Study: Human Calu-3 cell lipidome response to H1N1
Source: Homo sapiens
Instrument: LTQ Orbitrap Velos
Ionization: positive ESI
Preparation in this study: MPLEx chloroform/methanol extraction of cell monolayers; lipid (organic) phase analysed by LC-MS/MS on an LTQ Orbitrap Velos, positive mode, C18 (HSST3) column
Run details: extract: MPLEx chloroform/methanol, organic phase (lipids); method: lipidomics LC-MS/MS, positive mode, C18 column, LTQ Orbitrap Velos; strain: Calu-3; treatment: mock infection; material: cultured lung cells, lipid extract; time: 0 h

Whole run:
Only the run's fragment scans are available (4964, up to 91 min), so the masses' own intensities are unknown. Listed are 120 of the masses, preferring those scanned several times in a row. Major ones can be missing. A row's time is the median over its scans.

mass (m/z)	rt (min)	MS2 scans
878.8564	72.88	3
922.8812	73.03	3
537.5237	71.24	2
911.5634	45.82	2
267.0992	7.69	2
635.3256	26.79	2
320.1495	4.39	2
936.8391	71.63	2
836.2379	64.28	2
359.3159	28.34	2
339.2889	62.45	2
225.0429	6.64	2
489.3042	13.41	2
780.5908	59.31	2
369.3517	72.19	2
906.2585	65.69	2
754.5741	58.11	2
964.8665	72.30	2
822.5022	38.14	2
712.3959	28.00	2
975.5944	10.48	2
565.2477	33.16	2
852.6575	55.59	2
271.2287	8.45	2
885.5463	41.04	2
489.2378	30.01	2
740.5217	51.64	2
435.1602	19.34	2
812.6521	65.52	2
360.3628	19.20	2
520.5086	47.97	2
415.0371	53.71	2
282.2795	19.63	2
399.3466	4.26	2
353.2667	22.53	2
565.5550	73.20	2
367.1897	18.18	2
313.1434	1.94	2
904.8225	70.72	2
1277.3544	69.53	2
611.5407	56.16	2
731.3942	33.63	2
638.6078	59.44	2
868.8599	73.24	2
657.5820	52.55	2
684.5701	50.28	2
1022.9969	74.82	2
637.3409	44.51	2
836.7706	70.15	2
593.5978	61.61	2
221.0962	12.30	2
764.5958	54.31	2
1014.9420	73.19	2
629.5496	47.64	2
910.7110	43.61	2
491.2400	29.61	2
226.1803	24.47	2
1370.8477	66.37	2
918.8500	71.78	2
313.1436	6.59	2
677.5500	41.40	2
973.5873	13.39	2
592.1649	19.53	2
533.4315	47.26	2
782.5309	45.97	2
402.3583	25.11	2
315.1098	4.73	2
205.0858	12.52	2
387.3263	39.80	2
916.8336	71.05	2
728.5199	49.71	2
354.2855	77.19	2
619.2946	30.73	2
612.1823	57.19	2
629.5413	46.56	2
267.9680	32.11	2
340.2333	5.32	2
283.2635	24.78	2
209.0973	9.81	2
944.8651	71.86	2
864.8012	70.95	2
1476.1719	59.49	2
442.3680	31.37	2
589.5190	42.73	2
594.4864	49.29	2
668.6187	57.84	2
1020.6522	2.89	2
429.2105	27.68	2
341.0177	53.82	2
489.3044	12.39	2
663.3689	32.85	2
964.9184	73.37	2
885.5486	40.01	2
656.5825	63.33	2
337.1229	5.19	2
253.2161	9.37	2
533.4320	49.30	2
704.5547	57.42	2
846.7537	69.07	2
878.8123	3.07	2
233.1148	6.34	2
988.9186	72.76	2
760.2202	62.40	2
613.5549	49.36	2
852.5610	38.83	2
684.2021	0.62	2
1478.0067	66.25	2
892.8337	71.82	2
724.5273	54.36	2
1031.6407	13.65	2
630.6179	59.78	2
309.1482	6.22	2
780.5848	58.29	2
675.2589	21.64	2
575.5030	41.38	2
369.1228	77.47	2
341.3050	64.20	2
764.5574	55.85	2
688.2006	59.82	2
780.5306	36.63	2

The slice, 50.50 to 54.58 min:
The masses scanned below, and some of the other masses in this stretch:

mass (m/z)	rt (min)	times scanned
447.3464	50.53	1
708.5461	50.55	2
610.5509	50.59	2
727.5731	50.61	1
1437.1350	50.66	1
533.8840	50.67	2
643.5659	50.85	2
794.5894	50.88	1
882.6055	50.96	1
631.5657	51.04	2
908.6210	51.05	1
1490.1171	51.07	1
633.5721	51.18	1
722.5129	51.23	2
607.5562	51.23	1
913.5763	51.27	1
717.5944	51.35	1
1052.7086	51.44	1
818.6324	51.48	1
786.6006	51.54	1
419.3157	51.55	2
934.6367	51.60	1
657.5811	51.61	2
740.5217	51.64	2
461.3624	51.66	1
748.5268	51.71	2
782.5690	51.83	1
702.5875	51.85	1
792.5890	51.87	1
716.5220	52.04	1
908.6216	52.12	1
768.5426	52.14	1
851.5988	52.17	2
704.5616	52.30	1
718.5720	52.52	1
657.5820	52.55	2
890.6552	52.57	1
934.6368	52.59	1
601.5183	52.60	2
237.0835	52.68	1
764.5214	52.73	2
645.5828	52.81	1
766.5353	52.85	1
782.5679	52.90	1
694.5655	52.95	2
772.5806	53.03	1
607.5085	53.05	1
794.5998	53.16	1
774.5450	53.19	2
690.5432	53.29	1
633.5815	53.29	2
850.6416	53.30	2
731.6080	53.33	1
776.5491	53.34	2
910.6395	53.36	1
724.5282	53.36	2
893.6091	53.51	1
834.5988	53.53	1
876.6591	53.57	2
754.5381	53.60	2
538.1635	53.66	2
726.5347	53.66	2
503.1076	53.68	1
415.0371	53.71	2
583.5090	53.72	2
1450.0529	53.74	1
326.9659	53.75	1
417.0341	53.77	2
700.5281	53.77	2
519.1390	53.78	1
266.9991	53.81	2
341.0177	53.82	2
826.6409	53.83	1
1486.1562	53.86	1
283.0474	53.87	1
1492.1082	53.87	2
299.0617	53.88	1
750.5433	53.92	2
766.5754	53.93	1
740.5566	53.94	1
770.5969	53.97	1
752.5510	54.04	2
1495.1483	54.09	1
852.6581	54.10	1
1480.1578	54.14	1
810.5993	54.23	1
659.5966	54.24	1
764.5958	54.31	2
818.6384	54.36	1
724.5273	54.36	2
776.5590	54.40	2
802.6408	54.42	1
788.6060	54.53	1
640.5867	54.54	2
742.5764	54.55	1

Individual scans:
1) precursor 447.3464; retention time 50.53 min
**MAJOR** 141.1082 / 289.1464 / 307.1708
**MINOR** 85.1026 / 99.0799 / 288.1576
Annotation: Best ion formula, uncertain: C28H47O4+. Much of the strong signal is not assigned to this ion.

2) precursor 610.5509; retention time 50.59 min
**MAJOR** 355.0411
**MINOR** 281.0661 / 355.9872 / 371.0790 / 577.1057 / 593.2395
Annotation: Reads as siloxane background ion. This scan alone may not settle the call.

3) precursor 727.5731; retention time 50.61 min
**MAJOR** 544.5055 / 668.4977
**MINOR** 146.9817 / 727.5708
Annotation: Ion C39H81N2NaO6P+, likely [M+Na]+ of C39H81N2O6P; structure open.
Peaks:
- m/z 146.9817 C2H5NaO4P+
- m/z 544.5055 C34H67NNaO2+
- m/z 668.4977 C36H72NNaO6P+
- m/z 727.5708 C39H81N2NaO6P+ precursor

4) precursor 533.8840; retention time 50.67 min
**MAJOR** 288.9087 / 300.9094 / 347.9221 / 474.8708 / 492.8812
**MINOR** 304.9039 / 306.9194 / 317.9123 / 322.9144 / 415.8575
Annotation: Reads as inorganic or metal-containing ion.

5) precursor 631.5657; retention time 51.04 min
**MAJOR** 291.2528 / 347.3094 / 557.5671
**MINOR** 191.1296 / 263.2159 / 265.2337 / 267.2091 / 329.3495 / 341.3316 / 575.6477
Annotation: Best ion formula, uncertain: C41H75O4+.

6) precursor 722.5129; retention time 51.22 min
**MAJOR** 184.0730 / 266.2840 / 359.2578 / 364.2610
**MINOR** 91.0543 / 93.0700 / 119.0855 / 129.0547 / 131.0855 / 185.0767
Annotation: The ion is C41H73NO7P+.
Peaks:
- m/z 91.0543 C7H7+
- m/z 93.0700 C7H9+
- m/z 119.0855 C9H11+
- m/z 129.0547 C6H9O3+
- m/z 131.0855 C10H11+
- m/z 184.0730 C5H15NO4P+
- m/z 266.2840 C18H36N+
- m/z 359.2578 C23H35O3+
- m/z 364.2610 C18H39NO4P+

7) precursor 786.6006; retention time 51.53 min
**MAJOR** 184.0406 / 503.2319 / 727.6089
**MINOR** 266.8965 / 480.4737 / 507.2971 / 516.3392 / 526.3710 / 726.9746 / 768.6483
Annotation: Best ion formula, uncertain: C44H85NO8P+.

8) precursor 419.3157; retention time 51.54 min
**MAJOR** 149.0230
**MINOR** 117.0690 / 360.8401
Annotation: Ranked ion formulas (unconfirmed): C26H43O4+ 0.09. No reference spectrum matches.

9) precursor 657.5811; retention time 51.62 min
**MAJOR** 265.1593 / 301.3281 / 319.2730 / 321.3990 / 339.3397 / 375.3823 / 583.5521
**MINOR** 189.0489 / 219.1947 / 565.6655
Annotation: The ion is C43H77O4+. This scan alone may not settle the call.

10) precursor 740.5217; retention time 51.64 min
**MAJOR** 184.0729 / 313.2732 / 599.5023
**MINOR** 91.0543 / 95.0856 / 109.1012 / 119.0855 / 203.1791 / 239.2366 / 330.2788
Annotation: The ion is C41H75NO8P+. Likely class: Glycerophospholipids.
Peaks:
- m/z 91.0543 C7H7+
- m/z 95.0856 C7H11+
- m/z 109.1012 C8H13+
- m/z 119.0855 C9H11+
- m/z 184.0729 C5H15NO4P+
- m/z 203.1791 C15H23+
- m/z 239.2366 C16H31O+
- m/z 313.2732 C19H37O3+
- m/z 330.2788 C22H36NO+
- m/z 599.5023 C39H67O4+

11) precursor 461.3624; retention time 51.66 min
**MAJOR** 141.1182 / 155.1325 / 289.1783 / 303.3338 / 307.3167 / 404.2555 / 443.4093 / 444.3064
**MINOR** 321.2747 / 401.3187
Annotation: Best ion formula, uncertain: C29H49O4+. This scan alone may not settle the call. Much of the strong signal is not assigned to this ion.

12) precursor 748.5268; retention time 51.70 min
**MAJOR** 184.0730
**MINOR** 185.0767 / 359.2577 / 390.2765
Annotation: The ion is C43H75NO7P+. Likely class: Glycerophospholipids.
Peaks:
- m/z 184.0730 C5H15NO4P+
- m/z 359.2577 C23H35O3+
- m/z 390.2765 C20H41NO4P+

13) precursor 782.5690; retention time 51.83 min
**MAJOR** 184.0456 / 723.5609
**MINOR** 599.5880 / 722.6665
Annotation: Best ion formula, uncertain: C44H81NO8P+. This scan alone may not settle the call.

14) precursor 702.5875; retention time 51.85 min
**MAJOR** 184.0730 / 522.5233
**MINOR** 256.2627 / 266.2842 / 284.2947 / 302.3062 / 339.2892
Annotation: C40H79NO8, seen as [M+H]+: HexCer 34:0;O2.
Peaks:
- m/z 256.2627 C16H34NO+
- m/z 266.2842 C18H36N+
- m/z 284.2947 C18H38NO+
- m/z 302.3062 C18H40NO2+
- m/z 522.5233 C34H68NO2+

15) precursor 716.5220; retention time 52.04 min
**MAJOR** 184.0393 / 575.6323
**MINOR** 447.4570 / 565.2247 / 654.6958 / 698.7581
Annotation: Best ion formula, uncertain: C39H75NO8P+. Much of the strong signal is not assigned to this ion.

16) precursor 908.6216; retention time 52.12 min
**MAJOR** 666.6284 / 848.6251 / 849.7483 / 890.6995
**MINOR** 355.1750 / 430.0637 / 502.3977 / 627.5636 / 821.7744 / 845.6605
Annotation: Best ion formula, uncertain: C47H91NO13P+. Another ion of the same compound would help confirm this.

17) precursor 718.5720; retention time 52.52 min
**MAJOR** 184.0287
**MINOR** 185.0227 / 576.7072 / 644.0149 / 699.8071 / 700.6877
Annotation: Ranked ion formulas (unconfirmed): C40H81NO7P+ 0.12. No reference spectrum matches.

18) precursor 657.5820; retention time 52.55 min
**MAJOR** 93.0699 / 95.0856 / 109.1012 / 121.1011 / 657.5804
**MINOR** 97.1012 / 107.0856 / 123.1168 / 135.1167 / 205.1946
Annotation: Ion C43H77O4+, likely [M+H-H2O]+ of C43H78O5; structure open.
Peaks:
- m/z 93.0699 C7H9+
- m/z 95.0856 C7H11+
- m/z 97.1012 C7H13+
- m/z 107.0856 C8H11+
- m/z 109.1012 C8H13+
- m/z 121.1011 C9H13+
- m/z 123.1168 C9H15+
- m/z 135.1167 C10H15+
- m/z 205.1946 C15H25+
- m/z 657.5804 C43H77O4+ precursor

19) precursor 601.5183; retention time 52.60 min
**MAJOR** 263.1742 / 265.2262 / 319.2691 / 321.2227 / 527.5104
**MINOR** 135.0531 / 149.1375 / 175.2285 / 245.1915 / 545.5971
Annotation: Best ion formula, uncertain: C39H69O4+. This scan alone may not settle the call.

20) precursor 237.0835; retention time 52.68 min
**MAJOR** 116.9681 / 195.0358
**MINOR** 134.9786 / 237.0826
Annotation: Reads as inorganic or metal-containing ion.

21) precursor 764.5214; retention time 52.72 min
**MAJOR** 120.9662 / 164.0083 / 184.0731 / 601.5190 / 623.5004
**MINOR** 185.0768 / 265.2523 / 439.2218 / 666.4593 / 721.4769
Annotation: The ion is C41H76NNaO8P+.
Peaks:
- m/z 164.0083 C2H8NNaO4P+
- m/z 265.2523 C18H33O+
- m/z 439.2218 C21H37NaO6P+
- m/z 623.5004 C39H68NaO4+
- m/z 721.4769 C39H71NaO8P+

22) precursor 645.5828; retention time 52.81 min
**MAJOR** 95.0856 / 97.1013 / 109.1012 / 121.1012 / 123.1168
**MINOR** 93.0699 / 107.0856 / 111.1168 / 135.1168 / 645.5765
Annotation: Ion C42H77O4+, likely [M+H-H2O]+ of C42H78O5; structure open.
Peaks:
- m/z 93.0699 C7H9+
- m/z 95.0856 C7H11+
- m/z 97.1013 C7H13+
- m/z 107.0856 C8H11+
- m/z 109.1012 C8H13+
- m/z 111.1168 C8H15+
- m/z 121.1012 C9H13+
- m/z 123.1168 C9H15+
- m/z 135.1168 C10H15+
- m/z 645.5765 C42H77O4+ precursor

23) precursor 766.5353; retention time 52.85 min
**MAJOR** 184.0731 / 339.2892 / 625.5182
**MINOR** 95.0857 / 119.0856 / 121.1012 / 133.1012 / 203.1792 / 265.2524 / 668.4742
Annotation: The ion is C43H77NO8P+.
Peaks:
- m/z 95.0857 C7H11+
- m/z 119.0856 C9H11+
- m/z 121.1012 C9H13+
- m/z 133.1012 C10H13+
- m/z 184.0731 C5H15NO4P+
- m/z 203.1792 C15H23+
- m/z 265.2524 C18H33O+
- m/z 339.2892 C21H39O3+
- m/z 625.5182 C41H69O4+
- m/z 668.4742 C38H69O7P+•

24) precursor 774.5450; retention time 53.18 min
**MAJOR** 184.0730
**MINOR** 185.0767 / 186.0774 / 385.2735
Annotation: The ion is C45H77NO7P+. Likely class: Glycerophospholipids.
Peaks:
- m/z 184.0730 C5H15NO4P+
- m/z 385.2735 C25H37O3+

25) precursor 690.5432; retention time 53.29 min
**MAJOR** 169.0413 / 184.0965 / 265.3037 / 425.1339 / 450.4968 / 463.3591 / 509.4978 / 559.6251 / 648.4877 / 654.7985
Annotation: Best ion formula, uncertain: C38H77NO7P+. This scan alone may not settle the call.

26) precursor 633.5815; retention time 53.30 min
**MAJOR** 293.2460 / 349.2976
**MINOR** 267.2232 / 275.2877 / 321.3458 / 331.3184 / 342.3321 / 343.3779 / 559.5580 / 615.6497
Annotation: Best ion formula, uncertain: C41H77O4+. This scan alone may not settle the call.

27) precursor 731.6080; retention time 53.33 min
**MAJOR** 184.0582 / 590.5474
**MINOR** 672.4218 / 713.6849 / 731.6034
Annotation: Best ion formula, uncertain: C41H84N2O6P+. This scan alone may not settle the call. Much of the strong signal is not assigned to this ion.

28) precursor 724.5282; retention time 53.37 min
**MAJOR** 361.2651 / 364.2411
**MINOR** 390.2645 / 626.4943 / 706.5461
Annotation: Tentatively the lipid PE 36:3 (C41H76NO8P, [M+H-H2O]+). This scan alone may not settle the call.
Peaks:
- m/z 390.2645 C23H36NO4+

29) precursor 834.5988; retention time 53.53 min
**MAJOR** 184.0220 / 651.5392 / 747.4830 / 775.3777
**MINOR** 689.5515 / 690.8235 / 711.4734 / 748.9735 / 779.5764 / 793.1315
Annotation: Tentatively the lipid PC 38:3 (C46H86NO8P, [M+Na]+).

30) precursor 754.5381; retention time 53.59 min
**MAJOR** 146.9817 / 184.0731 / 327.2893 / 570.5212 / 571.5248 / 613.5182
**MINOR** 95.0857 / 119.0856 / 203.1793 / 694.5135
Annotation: The ion is C42H77NO8P+.
Peaks:
- m/z 95.0857 C7H11+
- m/z 119.0856 C9H11+
- m/z 184.0731 C5H15NO4P+
- m/z 203.1793 C15H23+
- m/z 327.2893 C20H39O3+
- m/z 613.5182 C40H69O4+
- m/z 694.5135 C40H73NO6P+

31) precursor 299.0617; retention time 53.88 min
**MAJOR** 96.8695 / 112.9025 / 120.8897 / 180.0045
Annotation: Reads as inorganic or metal-containing ion.

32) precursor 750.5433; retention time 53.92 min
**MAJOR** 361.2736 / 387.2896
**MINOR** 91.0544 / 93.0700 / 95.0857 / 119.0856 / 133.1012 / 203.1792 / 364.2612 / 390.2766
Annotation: The ion is C43H77NO7P+.
Peaks:
- m/z 91.0544 C7H7+
- m/z 93.0700 C7H9+
- m/z 95.0857 C7H11+
- m/z 119.0856 C9H11+
- m/z 133.1012 C10H13+
- m/z 203.1792 C15H23+
- m/z 361.2736 C23H37O3+
- m/z 364.2612 C18H39NO4P+
- m/z 387.2896 C25H39O3+
- m/z 390.2766 C20H41NO4P+

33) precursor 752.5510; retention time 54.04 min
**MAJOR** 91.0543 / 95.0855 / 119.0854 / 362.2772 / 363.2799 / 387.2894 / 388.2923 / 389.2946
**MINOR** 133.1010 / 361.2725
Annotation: Small ions: 133.1010 C10H13+, 119.0854 C9H11+, 95.0855 C7H11+, 91.0543 C7H7+. Possible markers: 91.0543 (benzyl or tropylium). No formula scored well. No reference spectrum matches.

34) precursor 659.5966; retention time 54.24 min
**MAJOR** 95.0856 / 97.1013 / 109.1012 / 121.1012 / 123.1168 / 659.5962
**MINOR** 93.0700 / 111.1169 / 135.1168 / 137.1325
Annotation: Ion C43H79O4+, likely [M+H-H2O]+ of C43H80O5; structure open.
Peaks:
- m/z 93.0700 C7H9+
- m/z 95.0856 C7H11+
- m/z 97.1013 C7H13+
- m/z 109.1012 C8H13+
- m/z 111.1169 C8H15+
- m/z 121.1012 C9H13+
- m/z 123.1168 C9H15+
- m/z 135.1168 C10H15+
- m/z 137.1325 C10H17+
- m/z 659.5962 C43H79O4+ precursor

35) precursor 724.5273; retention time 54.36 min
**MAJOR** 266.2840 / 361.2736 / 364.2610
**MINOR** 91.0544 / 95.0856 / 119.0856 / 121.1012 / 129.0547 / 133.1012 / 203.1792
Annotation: The ion is C41H75NO7P+. Likely class: Glycerophospholipids.
Peaks:
- m/z 91.0544 C7H7+
- m/z 95.0856 C7H11+
- m/z 119.0856 C9H11+
- m/z 121.1012 C9H13+
- m/z 129.0547 C6H9O3+
- m/z 133.1012 C10H13+
- m/z 203.1792 C15H23+
- m/z 266.2840 C18H36N+
- m/z 361.2736 C23H37O3+
- m/z 364.2610 C18H39NO4P+

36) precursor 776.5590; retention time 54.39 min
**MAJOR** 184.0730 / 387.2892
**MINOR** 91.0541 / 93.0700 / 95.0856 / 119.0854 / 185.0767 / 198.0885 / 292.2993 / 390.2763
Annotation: The ion is C45H79NO7P+. Likely class: Glycerophospholipids.
Peaks:
- m/z 91.0541 C7H7+
- m/z 93.0700 C7H9+
- m/z 95.0856 C7H11+
- m/z 119.0854 C9H11+
- m/z 184.0730 C5H15NO4P+
- m/z 198.0885 C6H17NO4P+
- m/z 292.2993 C20H38N+
- m/z 387.2892 C25H39O3+
- m/z 390.2763 C20H41NO4P+

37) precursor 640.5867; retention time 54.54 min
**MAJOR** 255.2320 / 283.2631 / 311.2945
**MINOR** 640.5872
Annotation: Best ion formula, uncertain: C39H78NO5+.
Peaks:
- m/z 255.2320 C16H31O2+
- m/z 283.2631 C18H35O2+
- m/z 311.2945 C20H39O2+
- m/z 640.5872 C39H78NO5+ precursor

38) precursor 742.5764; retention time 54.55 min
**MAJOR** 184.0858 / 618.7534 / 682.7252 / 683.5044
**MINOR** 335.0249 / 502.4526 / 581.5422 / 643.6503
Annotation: Best ion formula, uncertain: C42H81NO7P+. This scan alone may not settle the call.

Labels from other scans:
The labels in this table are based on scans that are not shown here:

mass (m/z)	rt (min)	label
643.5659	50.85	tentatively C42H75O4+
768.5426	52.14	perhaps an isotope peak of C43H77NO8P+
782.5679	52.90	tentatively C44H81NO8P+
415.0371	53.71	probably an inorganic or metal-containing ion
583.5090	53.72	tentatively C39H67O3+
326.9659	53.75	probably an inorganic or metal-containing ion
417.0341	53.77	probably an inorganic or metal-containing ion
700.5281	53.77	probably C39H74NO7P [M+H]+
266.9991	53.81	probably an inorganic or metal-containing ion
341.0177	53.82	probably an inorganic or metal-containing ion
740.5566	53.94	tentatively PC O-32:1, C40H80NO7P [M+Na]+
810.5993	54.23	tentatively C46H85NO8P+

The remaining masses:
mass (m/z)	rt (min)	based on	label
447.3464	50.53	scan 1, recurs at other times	tentatively C28H47O4+ (the spectrum may be mixed) (perhaps background, or a peak's tail)
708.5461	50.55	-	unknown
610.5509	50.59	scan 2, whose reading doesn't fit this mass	unknown
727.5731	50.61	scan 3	probably C39H81N2O6P [M+Na]+
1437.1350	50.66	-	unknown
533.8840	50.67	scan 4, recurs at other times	probably an inorganic or metal-containing ion (perhaps background, or a peak's tail)
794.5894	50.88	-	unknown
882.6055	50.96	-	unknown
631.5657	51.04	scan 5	tentatively C41H75O4+
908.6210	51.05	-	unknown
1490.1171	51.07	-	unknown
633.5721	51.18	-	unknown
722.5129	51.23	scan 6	C41H73NO7P+
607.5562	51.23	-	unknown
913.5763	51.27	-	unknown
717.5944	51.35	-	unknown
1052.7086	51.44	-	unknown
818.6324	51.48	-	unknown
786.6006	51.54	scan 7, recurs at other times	tentatively C44H85NO8P+ (perhaps background, or a peak's tail)
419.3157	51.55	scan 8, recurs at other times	unknown (perhaps background, or a peak's tail)
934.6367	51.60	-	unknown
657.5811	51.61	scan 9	probably C43H77O4+
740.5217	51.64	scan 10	C41H75NO8P+
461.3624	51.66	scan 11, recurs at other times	tentatively C29H49O4+ (the spectrum may be mixed) (perhaps background, or a peak's tail)
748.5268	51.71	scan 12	C43H75NO7P+
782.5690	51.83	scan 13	tentatively C44H81NO8P+
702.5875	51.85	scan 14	putatively HexCer 34:0;O2, C40H79NO8 [M+H]+
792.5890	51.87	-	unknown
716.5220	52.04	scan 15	tentatively C39H75NO8P+ (the spectrum may be mixed)
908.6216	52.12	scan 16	tentatively C47H91NO13P+
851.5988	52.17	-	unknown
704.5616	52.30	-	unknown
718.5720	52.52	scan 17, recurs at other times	unknown (perhaps background, or a peak's tail)
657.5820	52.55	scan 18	probably C43H78O5 [M+H-H2O]+
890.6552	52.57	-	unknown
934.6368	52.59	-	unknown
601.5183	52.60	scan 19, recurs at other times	tentatively C39H69O4+ (perhaps background, or a peak's tail)
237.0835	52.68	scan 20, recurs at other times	probably an inorganic or metal-containing ion (perhaps background, or a peak's tail)
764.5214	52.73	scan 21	C41H76NNaO8P+
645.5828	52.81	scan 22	probably C42H78O5 [M+H-H2O]+
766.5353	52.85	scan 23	C43H77NO8P+
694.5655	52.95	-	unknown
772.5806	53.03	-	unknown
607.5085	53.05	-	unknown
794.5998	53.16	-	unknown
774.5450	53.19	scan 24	C45H77NO7P+
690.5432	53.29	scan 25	tentatively C38H77NO7P+
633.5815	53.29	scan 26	tentatively C41H77O4+
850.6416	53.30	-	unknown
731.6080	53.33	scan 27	tentatively C41H84N2O6P+ (the spectrum may be mixed)
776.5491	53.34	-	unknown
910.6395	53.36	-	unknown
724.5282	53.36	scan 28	tentatively PE 36:3, C41H76NO8P [M+H-H2O]+
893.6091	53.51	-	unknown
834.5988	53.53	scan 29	tentatively PC 38:3, C46H86NO8P [M+Na]+
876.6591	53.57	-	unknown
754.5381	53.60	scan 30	C42H77NO8P+
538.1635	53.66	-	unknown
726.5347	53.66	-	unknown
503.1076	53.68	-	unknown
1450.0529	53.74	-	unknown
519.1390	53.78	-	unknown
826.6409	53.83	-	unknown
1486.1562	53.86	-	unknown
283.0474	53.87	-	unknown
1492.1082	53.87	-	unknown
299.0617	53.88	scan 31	probably an inorganic or metal-containing ion
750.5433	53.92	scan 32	C43H77NO7P+
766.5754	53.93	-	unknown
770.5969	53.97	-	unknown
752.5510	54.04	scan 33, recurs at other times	unknown (perhaps background, or a peak's tail)
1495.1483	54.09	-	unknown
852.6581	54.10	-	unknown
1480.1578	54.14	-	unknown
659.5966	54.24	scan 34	probably C43H80O5 [M+H-H2O]+
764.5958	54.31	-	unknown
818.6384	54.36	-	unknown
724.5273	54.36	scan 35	C41H75NO7P+
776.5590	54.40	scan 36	C45H79NO7P+
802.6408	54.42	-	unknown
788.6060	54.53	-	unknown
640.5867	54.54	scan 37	tentatively C39H78NO5+
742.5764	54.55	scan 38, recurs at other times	tentatively C42H81NO7P+ (perhaps background, or a peak's tail)